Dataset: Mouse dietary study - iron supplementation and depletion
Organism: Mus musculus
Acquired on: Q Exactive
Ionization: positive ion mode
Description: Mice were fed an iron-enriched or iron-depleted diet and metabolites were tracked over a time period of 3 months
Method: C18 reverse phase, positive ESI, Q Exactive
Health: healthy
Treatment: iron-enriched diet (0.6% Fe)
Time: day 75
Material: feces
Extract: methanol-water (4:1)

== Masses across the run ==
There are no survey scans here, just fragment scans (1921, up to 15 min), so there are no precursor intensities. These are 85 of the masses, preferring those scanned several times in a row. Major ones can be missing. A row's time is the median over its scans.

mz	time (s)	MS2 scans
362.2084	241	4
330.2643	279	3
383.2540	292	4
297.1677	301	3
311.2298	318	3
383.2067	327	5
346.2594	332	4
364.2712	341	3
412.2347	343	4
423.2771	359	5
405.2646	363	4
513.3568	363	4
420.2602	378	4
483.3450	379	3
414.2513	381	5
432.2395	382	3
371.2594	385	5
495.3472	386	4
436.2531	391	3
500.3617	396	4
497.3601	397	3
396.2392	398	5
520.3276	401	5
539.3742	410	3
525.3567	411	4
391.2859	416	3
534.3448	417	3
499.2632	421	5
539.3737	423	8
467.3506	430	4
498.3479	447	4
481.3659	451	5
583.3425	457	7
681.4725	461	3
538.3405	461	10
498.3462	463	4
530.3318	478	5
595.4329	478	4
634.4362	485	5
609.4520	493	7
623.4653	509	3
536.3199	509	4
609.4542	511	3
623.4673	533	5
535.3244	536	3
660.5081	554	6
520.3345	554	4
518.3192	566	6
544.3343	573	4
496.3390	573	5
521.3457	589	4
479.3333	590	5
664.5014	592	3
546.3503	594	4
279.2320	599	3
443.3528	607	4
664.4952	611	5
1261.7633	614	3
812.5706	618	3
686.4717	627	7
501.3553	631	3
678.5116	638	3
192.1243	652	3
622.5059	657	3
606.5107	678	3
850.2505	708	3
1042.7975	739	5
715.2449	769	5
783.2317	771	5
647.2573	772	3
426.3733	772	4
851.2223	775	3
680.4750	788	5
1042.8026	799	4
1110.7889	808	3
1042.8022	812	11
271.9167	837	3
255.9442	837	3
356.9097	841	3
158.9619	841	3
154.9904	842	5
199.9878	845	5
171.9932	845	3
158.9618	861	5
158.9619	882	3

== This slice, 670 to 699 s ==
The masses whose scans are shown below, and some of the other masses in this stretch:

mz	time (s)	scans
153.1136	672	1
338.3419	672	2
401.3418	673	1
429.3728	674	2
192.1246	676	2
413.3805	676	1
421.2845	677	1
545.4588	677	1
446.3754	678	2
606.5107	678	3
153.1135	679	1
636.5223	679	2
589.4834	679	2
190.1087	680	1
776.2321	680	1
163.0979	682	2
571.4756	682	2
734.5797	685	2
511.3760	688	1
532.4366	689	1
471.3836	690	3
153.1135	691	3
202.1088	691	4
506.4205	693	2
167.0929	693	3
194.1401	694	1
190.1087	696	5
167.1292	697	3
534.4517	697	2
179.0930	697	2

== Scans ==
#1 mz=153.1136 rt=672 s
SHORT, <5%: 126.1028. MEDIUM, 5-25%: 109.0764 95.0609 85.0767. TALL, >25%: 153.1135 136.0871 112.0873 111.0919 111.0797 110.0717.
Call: The ion is C7H13N4+.
Peak assignments:
- 85.0767 C4H9N2+ loss of C3H4N2
- 95.0609 C5H7N2+ loss of C2H6N2
- 109.0764 C6H9N2+ loss of CH4N2
- 110.0717 C5H8N3+ loss of C2H5N
- 111.0919 C6H11N2+ loss of CH2N2
- 112.0873 C5H10N3+ loss of C2H3N
- 126.1028 C6H12N3+ loss of HCN
- 136.0871 C7H10N3+ loss of NH3
- 153.1135 C7H13N4+ precursor

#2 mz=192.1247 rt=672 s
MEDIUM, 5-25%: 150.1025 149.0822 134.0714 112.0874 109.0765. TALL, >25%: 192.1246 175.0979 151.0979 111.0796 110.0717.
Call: The ion is C9H14N5+.
Peak assignments:
- 109.0765 C6H9N2+ loss of C3H5N3
- 110.0717 C5H8N3+ loss of C4H6N2
- 112.0874 C5H10N3+ loss of C4H4N2
- 134.0714 C7H8N3+ loss of C2H6N2
- 149.0822 C7H9N4+ loss of C2H5N
- 150.1025 C8H12N3+ loss of CH2N2
- 151.0979 C7H11N4+ loss of C2H3N
- 175.0979 C9H11N4+ loss of NH3
- 192.1246 C9H14N5+ precursor

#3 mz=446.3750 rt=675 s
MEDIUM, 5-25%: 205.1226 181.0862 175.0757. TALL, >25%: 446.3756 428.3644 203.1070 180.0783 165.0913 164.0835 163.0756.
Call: Ion C27H48N3O2+; neutral C27H47N3O2, RDBE 6; structure open.
Peak assignments:
- 163.0756 C10H11O2+
- 165.0913 C10H13O2+
- 175.0757 C11H11O2+
- 180.0783 C8H10N3O2+
- 203.1070 C13H15O2+
- 205.1226 C13H17O2+
- 428.3644 C27H46N3O+ loss of H2O
- 446.3756 C27H48N3O2+ precursor

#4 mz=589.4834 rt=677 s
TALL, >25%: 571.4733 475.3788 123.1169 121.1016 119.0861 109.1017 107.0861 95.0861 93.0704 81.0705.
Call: Ion formula probably C37H65O5+. This ion alone may not settle the call.
Peak assignments:
- 81.0705 C6H9+
- 93.0704 C7H9+
- 95.0861 C7H11+
- 107.0861 C8H11+
- 109.1017 C8H13+
- 119.0861 C9H11+
- 121.1016 C9H13+
- 123.1169 C9H15+
- 475.3788 C30H51O4+ loss of C7H14O
- 571.4733 C37H63O4+ loss of H2O

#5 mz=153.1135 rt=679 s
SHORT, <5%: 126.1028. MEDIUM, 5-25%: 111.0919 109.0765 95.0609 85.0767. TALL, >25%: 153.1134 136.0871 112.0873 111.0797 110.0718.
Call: The ion is C7H13N4+.
Peak assignments:
- 85.0767 C4H9N2+ loss of C3H4N2
- 95.0609 C5H7N2+ loss of C2H6N2
- 109.0765 C6H9N2+ loss of CH4N2
- 110.0718 C5H8N3+ loss of C2H5N
- 111.0919 C6H11N2+ loss of CH2N2
- 112.0873 C5H10N3+ loss of C2H3N
- 136.0871 C7H10N3+ loss of NH3
- 153.1134 C7H13N4+ precursor

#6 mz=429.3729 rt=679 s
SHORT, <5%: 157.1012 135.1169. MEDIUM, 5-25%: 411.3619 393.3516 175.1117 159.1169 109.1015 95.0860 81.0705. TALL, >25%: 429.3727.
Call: The ion is C29H49O2+. Likely class: Steroids and steroid derivatives.
Peak assignments:
- 81.0705 C6H9+
- 95.0860 C7H11+
- 109.1015 C8H13+
- 135.1169 C10H15+
- 157.1012 C12H13+
- 159.1169 C12H15+
- 175.1117 C12H15O+
- 393.3516 C29H45+ loss of 2 H2O
- 411.3619 C29H47O+ loss of H2O
- 429.3727 C29H49O2+ precursor

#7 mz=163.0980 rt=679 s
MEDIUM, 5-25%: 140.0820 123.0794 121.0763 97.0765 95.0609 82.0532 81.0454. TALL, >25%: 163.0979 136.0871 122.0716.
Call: The ion is C8H11N4+.
Peak assignments:
- 81.0454 C4H5N2+ loss of C4H6N2
- 95.0609 C5H7N2+ loss of C3H4N2
- 97.0765 C5H9N2+ loss of C3H2N2
- 121.0763 C7H9N2+ loss of CH2N2
- 122.0716 C6H8N3+ loss of C2H3N
- 123.0794 C6H9N3+•
- 136.0871 C7H10N3+ loss of HCN
- 163.0979 C8H11N4+ precursor

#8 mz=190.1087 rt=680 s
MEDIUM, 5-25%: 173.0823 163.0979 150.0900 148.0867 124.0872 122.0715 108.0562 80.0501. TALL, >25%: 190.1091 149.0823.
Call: The ion is C9H12N5+.
Peak assignments:
- 80.0501 C5H6N+ loss of C4H6N4
- 108.0562 C5H6N3+ loss of C4H6N2
- 122.0715 C6H8N3+ loss of C3H4N2
- 124.0872 C6H10N3+ loss of C3H2N2
- 148.0867 C8H10N3+ loss of CH2N2
- 149.0823 C7H9N4+ loss of C2H3N
- 150.0900 C7H10N4+•
- 163.0979 C8H11N4+ loss of HCN
- 173.0823 C9H9N4+ loss of NH3
- 190.1091 C9H12N5+ precursor

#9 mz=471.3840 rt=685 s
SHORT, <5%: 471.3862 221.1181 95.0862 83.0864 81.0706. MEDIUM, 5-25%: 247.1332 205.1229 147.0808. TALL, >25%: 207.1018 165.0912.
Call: The ion is C31H51O3+. Likely class: Prenol lipids.
Peak assignments:
- 147.0808 C10H11O+
- 165.0912 C10H13O2+
- 205.1229 C13H17O2+
- 207.1018 C12H15O3+
- 247.1332 C15H19O3+
- 471.3862 C31H51O3+ precursor

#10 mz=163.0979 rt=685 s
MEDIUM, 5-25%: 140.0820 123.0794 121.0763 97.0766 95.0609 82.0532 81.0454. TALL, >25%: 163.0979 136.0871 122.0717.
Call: The ion is C8H11N4+.
Peak assignments:
- 81.0454 C4H5N2+ loss of C4H6N2
- 95.0609 C5H7N2+ loss of C3H4N2
- 97.0766 C5H9N2+ loss of C3H2N2
- 121.0763 C7H9N2+ loss of CH2N2
- 122.0717 C6H8N3+ loss of C2H3N
- 123.0794 C6H9N3+•
- 136.0871 C7H10N3+ loss of HCN
- 163.0979 C8H11N4+ precursor

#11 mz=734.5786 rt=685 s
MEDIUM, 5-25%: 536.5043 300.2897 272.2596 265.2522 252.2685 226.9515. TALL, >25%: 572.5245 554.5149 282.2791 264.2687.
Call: Ion C40H80NO10+, likely [M+H]+ of C40H79NO10; structure open. Likely class: Sphingolipids.
Peak assignments:
- 252.2685 C17H34N+
- 264.2687 C18H34N+
- 272.2596 C16H34NO2+
- 282.2791 C18H36NO+
- 300.2897 C18H38NO2+
- 536.5043 C34H66NO3+ loss of C6H14O7
- 554.5149 C34H68NO4+ loss of C6H12O6
- 572.5245 C34H70NO5+ loss of C6H10O5

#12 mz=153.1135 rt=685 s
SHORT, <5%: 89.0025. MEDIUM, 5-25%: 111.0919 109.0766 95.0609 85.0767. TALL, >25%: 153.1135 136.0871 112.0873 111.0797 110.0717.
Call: The ion is C7H13N4+.
Peak assignments:
- 85.0767 C4H9N2+ loss of C3H4N2
- 95.0609 C5H7N2+ loss of C2H6N2
- 109.0766 C6H9N2+ loss of CH4N2
- 110.0717 C5H8N3+ loss of C2H5N
- 111.0919 C6H11N2+ loss of CH2N2
- 112.0873 C5H10N3+ loss of C2H3N
- 136.0871 C7H10N3+ loss of NH3
- 153.1135 C7H13N4+ precursor

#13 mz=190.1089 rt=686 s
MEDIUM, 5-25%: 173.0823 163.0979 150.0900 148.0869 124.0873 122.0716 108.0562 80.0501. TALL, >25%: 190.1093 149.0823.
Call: The ion is C9H12N5+.
Peak assignments:
- 80.0501 C5H6N+ loss of C4H6N4
- 108.0562 C5H6N3+ loss of C4H6N2
- 122.0716 C6H8N3+ loss of C3H4N2
- 124.0873 C6H10N3+ loss of C3H2N2
- 148.0869 C8H10N3+ loss of CH2N2
- 149.0823 C7H9N4+ loss of C2H3N
- 150.0900 C7H10N4+•
- 163.0979 C8H11N4+ loss of HCN
- 173.0823 C9H9N4+ loss of NH3
- 190.1093 C9H12N5+ precursor

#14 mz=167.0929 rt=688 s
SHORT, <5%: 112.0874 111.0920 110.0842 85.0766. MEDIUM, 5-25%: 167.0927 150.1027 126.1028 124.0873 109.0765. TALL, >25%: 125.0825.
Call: Ion C7H11N4O+, likely [M+H]+ of C7H10N4O; structure open. Likely class: Organonitrogen compounds.
Ranked candidates for C7H10N4O [M+H]+:
- CC(=O)Nc1nc(C)nc(C)n1 (in silico), p=0.06
- CC(=O)Nc1nnc(C)c(C)n1 (in silico), p=0.05
- N-[6-(methylamino)pyrimidin-4-yl]acetamide, CNc1cc(NC(C)=O)ncn1, p=0.04
- none of these, p=0.85
Peak assignments:
- 109.0765 C6H9N2+ loss of CH2N2O
- 124.0873 C6H10N3+ loss of HNCO
- 125.0825 C5H9N4+ loss of C2H2O
- 167.0927 C7H11N4O+ precursor

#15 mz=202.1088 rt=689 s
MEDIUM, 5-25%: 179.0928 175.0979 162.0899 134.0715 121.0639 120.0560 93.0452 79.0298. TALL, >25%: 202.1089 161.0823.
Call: The ion is C10H12N5+.
Peak assignments:
- 79.0298 C4H3N2+ loss of C6H9N3
- 93.0452 C5H5N2+ loss of C5H7N3
- 120.0560 C6H6N3+ loss of C4H6N2
- 134.0715 C7H8N3+ loss of C3H4N2
- 161.0823 C8H9N4+ loss of C2H3N
- 162.0899 C8H10N4+•
- 175.0979 C9H11N4+ loss of HCN
- 202.1089 C10H12N5+ precursor

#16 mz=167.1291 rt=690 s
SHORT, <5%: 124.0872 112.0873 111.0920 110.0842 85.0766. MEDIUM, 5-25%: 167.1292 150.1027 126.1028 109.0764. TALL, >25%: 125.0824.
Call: Ion C8H15N4+, likely [M+H]+ of C8H14N4; structure open.
Peak assignments:
- 109.0764 C6H9N2+ loss of C2H6N2
- 124.0872 C6H10N3+ loss of C2H5N
- 125.0824 C5H9N4+ loss of C3H6
- 126.1028 C6H12N3+ loss of C2H3N
- 150.1027 C8H12N3+ loss of NH3
- 167.1292 C8H15N4+ precursor

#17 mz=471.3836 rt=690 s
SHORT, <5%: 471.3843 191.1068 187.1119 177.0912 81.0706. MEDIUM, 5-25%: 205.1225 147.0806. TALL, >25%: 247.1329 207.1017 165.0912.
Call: The ion is C31H51O3+. Likely class: Prenol lipids.
Peak assignments:
- 147.0806 C10H11O+
- 165.0912 C10H13O2+
- 205.1225 C13H17O2+
- 207.1017 C12H15O3+
- 247.1329 C15H19O3+
- 471.3843 C31H51O3+ precursor

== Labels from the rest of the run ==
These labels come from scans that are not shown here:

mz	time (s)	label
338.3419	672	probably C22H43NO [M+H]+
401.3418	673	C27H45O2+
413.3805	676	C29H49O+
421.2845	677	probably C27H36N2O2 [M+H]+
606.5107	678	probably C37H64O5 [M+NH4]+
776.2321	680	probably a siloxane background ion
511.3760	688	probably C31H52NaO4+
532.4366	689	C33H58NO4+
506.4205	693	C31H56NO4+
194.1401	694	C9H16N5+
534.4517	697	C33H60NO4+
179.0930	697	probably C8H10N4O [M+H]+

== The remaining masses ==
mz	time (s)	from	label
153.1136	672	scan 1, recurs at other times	C7H13N4+ (perhaps background, or a peak's tail)
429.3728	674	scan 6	C29H49O2+
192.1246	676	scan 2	C9H14N5+
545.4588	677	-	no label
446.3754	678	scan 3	C27H48N3O2+
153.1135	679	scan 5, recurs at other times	C7H13N4+ (perhaps background, or a peak's tail)
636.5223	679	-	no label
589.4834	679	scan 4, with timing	probably [M+H]+ of the molecule that gives 606.5107 (C37H64O5)
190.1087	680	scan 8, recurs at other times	C9H12N5+ (perhaps background, or a peak's tail)
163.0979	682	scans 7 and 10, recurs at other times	C8H11N4+ (perhaps background, or a peak's tail)
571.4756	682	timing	probably [M+H-H2O]+ of the molecule that gives 606.5107 (C37H64O5)
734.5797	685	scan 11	probably C40H79NO10 [M+H]+
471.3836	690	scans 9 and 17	C31H51O3+
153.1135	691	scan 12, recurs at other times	C7H13N4+ (perhaps background, or a peak's tail)
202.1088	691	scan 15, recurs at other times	C10H12N5+ (perhaps background, or a peak's tail)
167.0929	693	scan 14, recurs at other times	probably C7H10N4O [M+H]+ (perhaps background, or a peak's tail)
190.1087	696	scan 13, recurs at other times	C9H12N5+ (perhaps background, or a peak's tail)
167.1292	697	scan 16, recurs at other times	probably C8H14N4 [M+H]+ (perhaps background, or a peak's tail)

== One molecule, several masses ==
- At 678 s, 3 masses probably come from one molecule, C37H64O5: 606.5107 [M+NH4]+, 589.4834 [M+H]+ and 571.4756 [M+H-H2O]+.